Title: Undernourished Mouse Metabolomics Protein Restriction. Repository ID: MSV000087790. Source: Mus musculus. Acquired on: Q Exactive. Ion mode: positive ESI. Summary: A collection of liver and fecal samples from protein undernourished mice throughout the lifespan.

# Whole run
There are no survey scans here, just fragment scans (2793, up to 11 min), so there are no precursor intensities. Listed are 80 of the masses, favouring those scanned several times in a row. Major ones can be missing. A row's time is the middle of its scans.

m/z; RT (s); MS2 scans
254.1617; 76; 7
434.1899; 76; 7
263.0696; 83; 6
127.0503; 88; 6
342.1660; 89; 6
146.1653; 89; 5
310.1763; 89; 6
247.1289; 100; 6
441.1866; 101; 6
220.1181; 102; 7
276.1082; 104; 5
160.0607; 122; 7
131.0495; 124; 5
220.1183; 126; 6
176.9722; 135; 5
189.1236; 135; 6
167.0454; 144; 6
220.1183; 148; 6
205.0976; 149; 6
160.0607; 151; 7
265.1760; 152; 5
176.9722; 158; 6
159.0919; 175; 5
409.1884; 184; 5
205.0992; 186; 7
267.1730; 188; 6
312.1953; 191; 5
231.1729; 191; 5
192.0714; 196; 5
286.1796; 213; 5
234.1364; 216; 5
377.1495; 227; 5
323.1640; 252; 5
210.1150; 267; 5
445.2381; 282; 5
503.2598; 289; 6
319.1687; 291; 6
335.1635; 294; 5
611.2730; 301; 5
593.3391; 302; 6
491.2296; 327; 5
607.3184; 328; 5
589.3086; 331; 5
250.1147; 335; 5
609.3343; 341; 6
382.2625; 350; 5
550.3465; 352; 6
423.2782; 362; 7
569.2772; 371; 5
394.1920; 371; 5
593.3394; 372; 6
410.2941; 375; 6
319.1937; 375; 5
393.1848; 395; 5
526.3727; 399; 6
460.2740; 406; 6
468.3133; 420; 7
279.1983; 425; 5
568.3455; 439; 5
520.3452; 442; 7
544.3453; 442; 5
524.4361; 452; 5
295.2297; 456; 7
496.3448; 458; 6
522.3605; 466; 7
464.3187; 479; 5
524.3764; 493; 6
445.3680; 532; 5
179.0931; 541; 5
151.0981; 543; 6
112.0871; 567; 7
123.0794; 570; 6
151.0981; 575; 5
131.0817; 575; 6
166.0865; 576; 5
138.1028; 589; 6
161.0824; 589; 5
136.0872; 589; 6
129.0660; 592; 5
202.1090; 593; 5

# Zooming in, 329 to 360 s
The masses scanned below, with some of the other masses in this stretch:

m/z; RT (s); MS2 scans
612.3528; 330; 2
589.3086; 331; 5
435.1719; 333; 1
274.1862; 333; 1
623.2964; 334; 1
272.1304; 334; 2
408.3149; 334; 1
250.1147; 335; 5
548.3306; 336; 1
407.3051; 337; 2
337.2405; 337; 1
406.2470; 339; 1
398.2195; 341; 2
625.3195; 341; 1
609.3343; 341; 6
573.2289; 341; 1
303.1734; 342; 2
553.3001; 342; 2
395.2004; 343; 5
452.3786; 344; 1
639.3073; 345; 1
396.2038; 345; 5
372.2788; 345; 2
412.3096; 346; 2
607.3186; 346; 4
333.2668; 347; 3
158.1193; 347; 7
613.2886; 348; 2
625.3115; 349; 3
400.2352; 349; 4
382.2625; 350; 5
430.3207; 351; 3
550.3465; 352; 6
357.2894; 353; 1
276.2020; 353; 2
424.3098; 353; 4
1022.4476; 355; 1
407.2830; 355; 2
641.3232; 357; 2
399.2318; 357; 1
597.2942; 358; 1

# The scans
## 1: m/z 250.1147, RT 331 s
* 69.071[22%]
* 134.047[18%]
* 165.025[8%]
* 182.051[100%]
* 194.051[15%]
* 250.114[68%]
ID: Likely formula C11H15N5S ([M+H]+, ion C11H16N5S+). Estimated probability 0.96. Class: Imidazopyrimidines.
Peak assignments: 69.071 = C5H9+; 134.047 = C5H4N5+; 165.025 = C6H5N4S+; 182.051 = C6H8N5S+; 194.051 = C7H8N5S+; 250.114 = precursor
Candidates for C11H15N5S [M+H]+, with the chance of each: N-(3-methylbut-2-enyl)-2-methylsulfanyl-7H-purin-6-amine, CSc1nc(NCC=C(C)C)c2[nH]cnc2n1 0.34; none of these 0.66

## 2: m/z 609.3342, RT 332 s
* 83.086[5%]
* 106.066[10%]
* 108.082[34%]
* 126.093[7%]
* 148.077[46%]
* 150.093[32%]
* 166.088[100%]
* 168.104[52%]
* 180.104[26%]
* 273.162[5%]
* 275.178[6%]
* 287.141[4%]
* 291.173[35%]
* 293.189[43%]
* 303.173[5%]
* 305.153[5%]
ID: The ion is C33H45N4O7+. Estimated probability 0.93.
Peak assignments: 83.086 = C6H11+; 106.066 = C7H8N+; 108.082 = C7H10N+; 126.093 = C7H12NO+; 148.077 = C9H10NO+; 150.093 = C9H12NO+; 166.088 = C9H12NO2+; 168.104 = C9H14NO2+; 180.104 = C10H14NO2+; 273.162 = C16H21N2O2+; 275.178 = C16H23N2O2+; 287.141 = C16H19N2O3+; 291.173 = C16H23N2O3+; 293.189 = C16H25N2O3+; 303.173 = C17H23N2O3+; 305.153 = C16H21N2O4+

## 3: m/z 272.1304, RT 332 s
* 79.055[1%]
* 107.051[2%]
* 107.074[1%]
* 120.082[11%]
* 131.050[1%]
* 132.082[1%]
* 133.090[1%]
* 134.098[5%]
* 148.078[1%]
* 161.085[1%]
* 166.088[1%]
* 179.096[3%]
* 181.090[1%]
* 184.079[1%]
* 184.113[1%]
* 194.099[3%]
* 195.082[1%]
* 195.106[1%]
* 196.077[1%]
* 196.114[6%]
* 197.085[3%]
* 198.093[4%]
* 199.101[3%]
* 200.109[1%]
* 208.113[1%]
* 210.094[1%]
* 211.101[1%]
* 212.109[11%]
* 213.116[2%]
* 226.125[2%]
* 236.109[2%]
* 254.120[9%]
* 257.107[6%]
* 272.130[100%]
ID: The ion is C16H18NO3+. A better scan would help confirm this. Estimated probability 0.97.
Peak assignments: 79.055 = C6H7+; 107.051 = C7H7O+; 120.082 = C8H10N+; 131.050 = C9H7O+; 132.082 = C9H10N+; 134.098 = C9H12N+; 148.078 = C9H10NO+; 166.088 = C9H12NO2+; 184.079 = C12H10NO+; 184.113 = C13H14N+; 194.099 = C14H12N+; 195.082 = C14H11O+; 196.077 = C13H10NO+; 196.114 = C14H14N+; 198.093 = C13H12NO+; 200.109 = C13H14NO+; 208.113 = C15H14N+; 210.094 = C14H12NO+; 212.109 = C14H14NO+; 226.125 = C15H16NO+; 236.109 = C16H14NO+; 254.120 = C16H16NO2+; 272.130 = precursor

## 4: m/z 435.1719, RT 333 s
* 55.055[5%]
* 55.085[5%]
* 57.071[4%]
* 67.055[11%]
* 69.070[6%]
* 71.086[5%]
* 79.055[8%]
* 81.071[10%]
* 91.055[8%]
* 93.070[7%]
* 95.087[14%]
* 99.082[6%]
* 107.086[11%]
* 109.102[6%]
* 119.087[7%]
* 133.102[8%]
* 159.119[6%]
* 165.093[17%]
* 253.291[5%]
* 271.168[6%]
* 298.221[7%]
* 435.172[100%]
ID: Tentative composition C23H28KN2O4+. This ion alone may not settle the call. Estimated probability 0.52.
Peak assignments: 55.055 = C4H7+; 57.071 = C4H9+; 67.055 = C5H7+; 69.070 = C5H9+; 71.086 = C5H11+; 79.055 = C6H7+; 81.071 = C6H9+; 91.055 = C7H7+; 93.070 = C7H9+; 95.087 = C7H11+; 99.082 = C6H11O+; 107.086 = C8H11+; 109.102 = C8H13+; 119.087 = C9H11+; 133.102 = C10H13+; 159.119 = C12H15+; 165.093 = C10H13O2+; 271.168 = C13H23N2O4+; 298.221 = C20H28NO+; 435.172 = precursor

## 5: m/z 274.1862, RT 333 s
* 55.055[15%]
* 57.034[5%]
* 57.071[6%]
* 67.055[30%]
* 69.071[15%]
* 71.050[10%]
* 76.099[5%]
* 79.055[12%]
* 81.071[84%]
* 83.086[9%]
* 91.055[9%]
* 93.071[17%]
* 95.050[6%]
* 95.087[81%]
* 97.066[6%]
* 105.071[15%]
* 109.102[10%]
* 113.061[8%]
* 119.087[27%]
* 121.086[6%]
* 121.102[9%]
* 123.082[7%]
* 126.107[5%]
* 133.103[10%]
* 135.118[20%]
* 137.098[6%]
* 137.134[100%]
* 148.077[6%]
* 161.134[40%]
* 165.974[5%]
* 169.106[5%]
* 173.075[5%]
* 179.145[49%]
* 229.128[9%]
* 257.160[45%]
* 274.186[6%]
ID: The ion is C14H28NO2S+. Estimated probability 0.96.
Peak assignments: 55.055 = C4H7+; 57.034 = C3H5O+; 57.071 = C4H9+; 67.055 = C5H7+; 69.071 = C5H9+; 71.050 = C4H7O+; 79.055 = C6H7+; 81.071 = C6H9+; 83.086 = C6H11+; 91.055 = C7H7+; 93.071 = C7H9+; 95.050 = C6H7O+; 95.087 = C7H11+; 97.066 = C6H9O+; 105.071 = C8H9+; 109.102 = C8H13+; 113.061 = C6H9O2+; 119.087 = C9H11+; 121.102 = C9H13+; 123.082 = C8H11O+; 133.103 = C10H13+; 135.118 = C10H15+; 137.098 = C9H13O+; 137.134 = C10H17+; 161.134 = C12H17+; 169.106 = C10H17S+; 179.145 = C12H19O+; 229.128 = C12H21O2S+; 257.160 = C14H25O2S+; 274.186 = precursor

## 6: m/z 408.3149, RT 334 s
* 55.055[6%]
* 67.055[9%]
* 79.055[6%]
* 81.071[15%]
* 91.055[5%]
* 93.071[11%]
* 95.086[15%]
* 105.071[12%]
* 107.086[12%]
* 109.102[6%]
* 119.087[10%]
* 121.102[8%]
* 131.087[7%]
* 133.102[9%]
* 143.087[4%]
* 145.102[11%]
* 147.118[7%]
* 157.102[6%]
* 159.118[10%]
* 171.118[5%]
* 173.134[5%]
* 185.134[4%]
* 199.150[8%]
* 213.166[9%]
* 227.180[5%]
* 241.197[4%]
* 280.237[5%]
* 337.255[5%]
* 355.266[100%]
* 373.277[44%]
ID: The ion is C24H42NO4+. Estimated probability 1.00. Class: Steroids and steroid derivatives.
Peak assignments: 55.055 = C4H7+; 67.055 = C5H7+; 79.055 = C6H7+; 81.071 = C6H9+; 91.055 = C7H7+; 93.071 = C7H9+; 95.086 = C7H11+; 105.071 = C8H9+; 107.086 = C8H11+; 109.102 = C8H13+; 119.087 = C9H11+; 121.102 = C9H13+; 131.087 = C10H11+; 133.102 = C10H13+; 143.087 = C11H11+; 145.102 = C11H13+; 147.118 = C11H15+; 157.102 = C12H13+; 159.118 = C12H15+; 171.118 = C13H15+; 173.134 = C13H17+; 185.134 = C14H17+; 199.150 = C15H19+; 213.166 = C16H21+; 337.255 = C24H33O+; 355.266 = C24H35O2+; 373.277 = C24H37O3+
Candidates for C24H38O4 [M+NH4]+, with the chance of each: Apocholic acid, CC(CCC(=O)O)C1CCC2=C3CCC4CC(O)CCC4(C)C3CC(O)C21C 0.37; 7alpha-hydroxy-3-oxo-5beta-cholan-24-oate, CC(CCC(=O)O)C1CCC2C3C(O)CC4CC(=O)CCC4(C)C3CCC12C 0.07; none of these 0.56

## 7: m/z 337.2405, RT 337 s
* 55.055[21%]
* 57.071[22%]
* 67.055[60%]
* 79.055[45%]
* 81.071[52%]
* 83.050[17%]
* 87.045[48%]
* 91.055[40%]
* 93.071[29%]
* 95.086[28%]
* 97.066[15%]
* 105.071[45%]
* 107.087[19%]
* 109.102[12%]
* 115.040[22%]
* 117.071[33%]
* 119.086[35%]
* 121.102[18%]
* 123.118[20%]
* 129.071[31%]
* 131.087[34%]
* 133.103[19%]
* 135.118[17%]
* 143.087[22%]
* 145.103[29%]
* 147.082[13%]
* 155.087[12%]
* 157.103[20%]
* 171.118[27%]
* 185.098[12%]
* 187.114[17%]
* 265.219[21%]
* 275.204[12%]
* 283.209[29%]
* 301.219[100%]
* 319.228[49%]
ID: The ion is C20H33O4+. Estimated probability 1.00.
Peak assignments: 55.055 = C4H7+; 57.071 = C4H9+; 67.055 = C5H7+; 79.055 = C6H7+; 81.071 = C6H9+; 83.050 = C5H7O+; 87.045 = C4H7O2+; 91.055 = C7H7+; 93.071 = C7H9+; 95.086 = C7H11+; 97.066 = C6H9O+; 105.071 = C8H9+; 107.087 = C8H11+; 109.102 = C8H13+; 115.040 = C5H7O3+; 117.071 = C9H9+; 119.086 = C9H11+; 121.102 = C9H13+; 123.118 = C9H15+; 129.071 = C10H9+; 131.087 = C10H11+; 133.103 = C10H13+; 135.118 = C10H15+; 143.087 = C11H11+; 145.103 = C11H13+; 147.082 = C10H11O+; 155.087 = C12H11+; 157.103 = C12H13+; 171.118 = C13H15+; 185.098 = C13H13O+; 265.219 = C17H29O2+; 275.204 = C18H27O2+; 283.209 = C20H27O+; 301.219 = C20H29O2+; 319.228 = C20H31O3+

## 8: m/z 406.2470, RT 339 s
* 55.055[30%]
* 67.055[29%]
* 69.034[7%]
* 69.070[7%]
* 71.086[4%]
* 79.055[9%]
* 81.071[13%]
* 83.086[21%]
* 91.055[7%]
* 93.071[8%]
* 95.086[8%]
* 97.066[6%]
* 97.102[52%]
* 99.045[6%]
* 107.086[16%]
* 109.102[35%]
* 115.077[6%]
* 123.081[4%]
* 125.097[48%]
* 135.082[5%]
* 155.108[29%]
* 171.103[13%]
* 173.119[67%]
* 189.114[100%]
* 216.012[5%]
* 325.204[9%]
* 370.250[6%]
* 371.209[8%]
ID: Likely formula C19H32O8 ([M+NH4]+, ion C19H36NO8+). Estimated probability 0.98. Class: Fatty Acyls.
Peak assignments: 55.055 = C4H7+; 67.055 = C5H7+; 69.034 = C4H5O+; 69.070 = C5H9+; 71.086 = C5H11+; 79.055 = C6H7+; 81.071 = C6H9+; 83.086 = C6H11+; 91.055 = C7H7+; 93.071 = C7H9+; 95.086 = C7H11+; 97.066 = C6H9O+; 97.102 = C7H13+; 99.045 = C5H7O2+; 107.086 = C8H11+; 109.102 = C8H13+; 115.077 = C6H11O2+; 123.081 = C8H11O+; 125.097 = C8H13O+; 135.082 = C9H11O+; 155.108 = C9H15O2+; 171.103 = C9H15O3+; 173.119 = C9H17O3+; 189.114 = C9H17O4+; 325.204 = C18H29O5+; 371.209 = C19H31O7+
Candidates for C19H32O8 [M+NH4]+, with the chance of each: 9-(8-carboxyoctanoyloxymethoxy)-9-oxononanoic acid, O=C(O)CCCCCCCC(=O)OCOC(=O)CCCCCCCC(=O)O 0.20; O=C(O)CCCCCCCC(=O)OC(CCCCCCCC(=O)O)C(=O)O (in silico) 0.03; none of these 0.77

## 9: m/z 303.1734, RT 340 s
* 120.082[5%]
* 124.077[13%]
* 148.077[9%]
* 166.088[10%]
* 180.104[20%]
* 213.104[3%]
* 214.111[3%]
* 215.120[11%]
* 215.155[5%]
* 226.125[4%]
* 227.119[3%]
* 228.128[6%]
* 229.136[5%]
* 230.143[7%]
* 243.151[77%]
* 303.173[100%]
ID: The ion is C17H23N2O3+. Estimated probability 0.96.
Peak assignments: 120.082 = C8H10N+; 124.077 = C7H10NO+; 148.077 = C9H10NO+; 166.088 = C9H12NO2+; 180.104 = C10H14NO2+; 213.104 = C13H13N2O+; 215.120 = C13H15N2O+; 215.155 = C14H19N2+; 226.125 = C15H16NO+; 227.119 = C14H15N2O+; 229.136 = C14H17N2O+; 243.151 = C15H19N2O+; 303.173 = precursor

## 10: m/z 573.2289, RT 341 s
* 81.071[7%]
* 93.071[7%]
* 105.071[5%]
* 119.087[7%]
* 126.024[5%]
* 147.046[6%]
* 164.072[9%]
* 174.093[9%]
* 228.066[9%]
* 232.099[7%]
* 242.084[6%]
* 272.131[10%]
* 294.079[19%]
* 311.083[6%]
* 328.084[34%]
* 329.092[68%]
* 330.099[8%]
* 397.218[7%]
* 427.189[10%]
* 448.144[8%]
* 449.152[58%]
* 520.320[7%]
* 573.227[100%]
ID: Small ions: 119.087 C9H11+, 105.071 C8H9+, 93.071 C7H9+, 81.071 C6H9+.

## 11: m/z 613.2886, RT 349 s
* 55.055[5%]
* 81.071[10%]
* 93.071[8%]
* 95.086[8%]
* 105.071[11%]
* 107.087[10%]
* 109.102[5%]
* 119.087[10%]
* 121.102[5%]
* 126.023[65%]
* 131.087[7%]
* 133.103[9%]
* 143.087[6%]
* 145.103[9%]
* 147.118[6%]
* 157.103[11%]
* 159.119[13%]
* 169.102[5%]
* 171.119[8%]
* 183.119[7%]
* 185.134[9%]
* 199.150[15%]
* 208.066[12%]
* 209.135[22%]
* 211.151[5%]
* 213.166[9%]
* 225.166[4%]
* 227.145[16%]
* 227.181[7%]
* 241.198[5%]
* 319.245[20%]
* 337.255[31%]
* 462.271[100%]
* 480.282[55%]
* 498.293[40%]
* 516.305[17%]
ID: Tentatively 3-Sulfocholyltaurine, CC(CCC(=O)NCCS(=O)(=O)O)C1CCC2C3C(O)CC4CC(OS(=O)(=O)O)CCC4(C)C3CC(O)C12C or a related isomer (C26H45NO10S2, [M+NH4]+). Estimated probability 0.52. Class: Steroids and steroid derivatives.
Peak assignments: 55.055 = C4H7+; 81.071 = C6H9+; 93.071 = C7H9+; 95.086 = C7H11+; 105.071 = C8H9+; 107.087 = C8H11+; 109.102 = C8H13+; 119.087 = C9H11+; 121.102 = C9H13+; 126.023 = C2H8NO3S+; 131.087 = C10H11+; 133.103 = C10H13+; 143.087 = C11H11+; 145.103 = C11H13+; 147.118 = C11H15+; 157.103 = C12H13+; 159.119 = C12H15+; 169.102 = C13H13+; 171.119 = C13H15+; 183.119 = C14H15+; 185.134 = C14H17+; 199.150 = C15H19+; 208.066 = C7H14NO4S+; 211.151 = C16H19+; 213.166 = C16H21+; 225.166 = C17H21+; 227.145 = C16H19O+; 227.181 = C17H23+; 241.198 = C18H25+; 498.293 = C23H48NO6S2+; 516.305 = C26H46NO7S+
Candidates for C26H45NO10S2 [M+NH4]+, with the chance of each: 3-Sulfocholyltaurine, CC(CCC(=O)NCCS(=O)(=O)O)C1CCC2C3C(O)CC4CC(OS(=O)(=O)O)CCC4(C)C3CC(O)C12C 0.26; CC(CCC(=O)NCCS(=O)(=O)O)C1CCC2C3C(OS(=O)(=O)O)CC4CC(O)CCC4(C)C3CC(O)C12C 0.16; none of these 0.58

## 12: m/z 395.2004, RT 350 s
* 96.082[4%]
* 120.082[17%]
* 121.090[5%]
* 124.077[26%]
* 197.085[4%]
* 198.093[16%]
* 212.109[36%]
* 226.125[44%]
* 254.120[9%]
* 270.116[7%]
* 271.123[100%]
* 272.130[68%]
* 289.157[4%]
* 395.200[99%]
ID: Likely formula C23H26N2O4 ([M+H]+, ion C23H27N2O4+). A better scan would help confirm this. Estimated probability 0.74.
Peak assignments: 96.082 = C6H10N+; 120.082 = C8H10N+; 124.077 = C7H10NO+; 198.093 = C13H12NO+; 212.109 = C14H14NO+; 226.125 = C15H16NO+; 254.120 = C16H16NO2+; 270.116 = C16H16NO3+; 272.130 = C16H18NO3+; 289.157 = C16H21N2O3+; 395.200 = precursor

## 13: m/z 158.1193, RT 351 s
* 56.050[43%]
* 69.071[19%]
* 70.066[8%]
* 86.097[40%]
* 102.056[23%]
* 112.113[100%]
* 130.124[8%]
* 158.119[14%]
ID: Likely formula C8H15NO2 ([M+H]+, ion C8H16NO2+). Estimated probability 0.87.
Peak assignments: 56.050 = C3H6N+; 69.071 = C5H9+; 70.066 = C4H8N+; 86.097 = C5H12N+; 102.056 = C4H8NO2+; 112.113 = C7H14N+; 130.124 = C7H16NO+; 158.119 = precursor
Candidates for C8H15NO2 [M+H]+, with the chance of each: 2-(ethenylamino)-4-methylpentanoic acid, C=CNC(CC(C)C)C(=O)O 0.13; 2-methyl-4-(2-methylpropyl)-1,3-oxazolidin-5-one, CC(C)CC1NC(C)OC1=O 0.04; none of these 0.83

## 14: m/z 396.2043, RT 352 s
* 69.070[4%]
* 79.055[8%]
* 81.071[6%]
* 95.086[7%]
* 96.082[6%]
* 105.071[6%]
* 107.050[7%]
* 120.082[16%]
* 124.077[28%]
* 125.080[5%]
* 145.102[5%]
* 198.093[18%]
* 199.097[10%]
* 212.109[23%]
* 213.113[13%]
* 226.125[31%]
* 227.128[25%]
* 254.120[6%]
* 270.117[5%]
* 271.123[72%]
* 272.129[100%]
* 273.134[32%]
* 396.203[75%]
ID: Small ions: 120.082 C8H10N+, 96.082 C6H10N+, 95.086 C7H11+, 81.071 C6H9+, 79.055 C6H7+. Possible markers: 120.082 (phenylalanine immonium).

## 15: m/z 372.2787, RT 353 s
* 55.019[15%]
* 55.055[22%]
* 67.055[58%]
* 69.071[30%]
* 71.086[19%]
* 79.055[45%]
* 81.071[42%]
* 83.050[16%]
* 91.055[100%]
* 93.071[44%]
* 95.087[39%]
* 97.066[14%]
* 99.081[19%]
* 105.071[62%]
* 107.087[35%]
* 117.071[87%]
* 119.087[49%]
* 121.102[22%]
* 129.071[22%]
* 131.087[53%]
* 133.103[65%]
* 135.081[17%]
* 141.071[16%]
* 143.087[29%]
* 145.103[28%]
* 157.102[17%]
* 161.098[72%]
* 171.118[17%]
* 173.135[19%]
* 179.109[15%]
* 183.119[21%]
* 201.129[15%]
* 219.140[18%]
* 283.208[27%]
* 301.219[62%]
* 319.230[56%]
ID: Level 3: related to the [M+NH4]+ ion of Limaprost, CCCCC(C)CC(O)C=CC1C(O)CC(=O)C1CCCCC=CC(=O)O, with -C2H2 (-26.0157 Da). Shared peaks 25, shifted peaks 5. Ion C20H38NO5+, neutral C20H34O5. The scaffold is a hypothesis.
Peak assignments: 55.019 = C3H3O+; 55.055 = C4H7+; 67.055 = C5H7+; 69.071 = C5H9+; 79.055 = C6H7+; 81.071 = C6H9+; 91.055 = C7H7+; 93.071 = C7H9+; 95.087 = C7H11+; 99.081 = C6H11O+; 105.071 = C8H9+; 107.087 = C8H11+; 117.071 = C9H9+; 119.087 = C9H11+; 121.102 = C9H13+; 129.071 = C10H9+; 131.087 = C10H11+; 133.103 = C10H13+; 141.071 = C11H9+; 143.087 = C11H11+; 145.103 = C11H13+; 157.102 = C12H13+; 173.135 = C13H17+; 183.119 = C14H15+; 283.208 = C20H27O+; 301.219 = C20H29O2+; 319.230 = C20H31O3+

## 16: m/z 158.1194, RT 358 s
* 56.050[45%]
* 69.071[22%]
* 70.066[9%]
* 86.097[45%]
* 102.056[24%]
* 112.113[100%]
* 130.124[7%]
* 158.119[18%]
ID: Likely formula C8H15NO2 ([M+H]+, ion C8H16NO2+). Estimated probability 0.87. Class: Carboxylic acids and derivatives.
Peak assignments: 56.050 = C3H6N+; 69.071 = C5H9+; 70.066 = C4H8N+; 86.097 = C5H12N+; 102.056 = C4H8NO2+; 112.113 = C7H14N+; 130.124 = C7H16NO+; 158.119 = precursor
Candidates for C8H15NO2 [M+H]+, with the chance of each: 2-(ethenylamino)-4-methylpentanoic acid, C=CNC(CC(C)C)C(=O)O 0.13; 2-methyl-4-(2-methylpropyl)-1,3-oxazolidin-5-one, CC(C)CC1NC(C)OC1=O 0.04; none of these 0.83

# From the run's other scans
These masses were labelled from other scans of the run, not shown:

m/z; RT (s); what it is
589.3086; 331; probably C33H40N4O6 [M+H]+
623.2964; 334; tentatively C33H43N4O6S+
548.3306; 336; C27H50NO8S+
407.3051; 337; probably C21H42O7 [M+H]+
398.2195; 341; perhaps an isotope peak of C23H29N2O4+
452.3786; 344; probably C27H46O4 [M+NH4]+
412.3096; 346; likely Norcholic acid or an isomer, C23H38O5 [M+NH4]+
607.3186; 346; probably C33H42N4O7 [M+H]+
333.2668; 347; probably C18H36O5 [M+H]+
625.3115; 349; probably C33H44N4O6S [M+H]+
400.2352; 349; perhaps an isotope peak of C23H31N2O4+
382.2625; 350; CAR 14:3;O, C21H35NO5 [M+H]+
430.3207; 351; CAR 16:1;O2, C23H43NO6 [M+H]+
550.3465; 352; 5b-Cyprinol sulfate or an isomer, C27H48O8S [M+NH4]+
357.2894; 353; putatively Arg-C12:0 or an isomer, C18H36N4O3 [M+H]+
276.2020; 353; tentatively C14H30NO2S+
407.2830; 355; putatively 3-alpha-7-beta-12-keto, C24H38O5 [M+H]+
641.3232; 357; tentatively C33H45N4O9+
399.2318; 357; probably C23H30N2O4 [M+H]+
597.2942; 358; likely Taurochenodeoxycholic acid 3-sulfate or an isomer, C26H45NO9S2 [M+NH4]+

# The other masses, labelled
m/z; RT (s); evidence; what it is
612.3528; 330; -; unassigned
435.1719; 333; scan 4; tentatively C23H28KN2O4+
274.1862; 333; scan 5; C14H28NO2S+
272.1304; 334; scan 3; probably C16H18NO3+
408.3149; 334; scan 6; C24H42NO4+
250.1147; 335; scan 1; probably C11H15N5S [M+H]+
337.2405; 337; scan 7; C20H33O4+
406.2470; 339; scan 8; probably C19H32O8 [M+NH4]+
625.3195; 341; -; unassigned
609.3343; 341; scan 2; C33H45N4O7+
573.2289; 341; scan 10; unassigned
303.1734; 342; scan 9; C17H23N2O3+
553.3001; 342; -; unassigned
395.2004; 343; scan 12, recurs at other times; probably C23H26N2O4 [M+H]+ (perhaps background, or a peak's tail)
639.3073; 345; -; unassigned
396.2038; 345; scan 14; unassigned
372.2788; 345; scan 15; probably C20H34O5 [M+NH4]+
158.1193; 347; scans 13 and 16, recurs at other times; probably C8H15NO2 [M+H]+ (perhaps background, or a peak's tail)
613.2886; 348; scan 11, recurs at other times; tentatively 3-Sulfocholyltaurine or an isomer, C26H45NO10S2 [M+NH4]+ (perhaps background, or a peak's tail)
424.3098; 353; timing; probably [M+NH4]+ of the molecule that gives 407.2830 (putatively 3-alpha-7-beta-12-keto)
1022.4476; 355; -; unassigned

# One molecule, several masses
- At 355 s, 2 masses probably come from one molecule, putatively 3-alpha-7-beta-12-keto (C24H38O5): 407.2830 [M+H]+ and 424.3098 [M+NH4]+.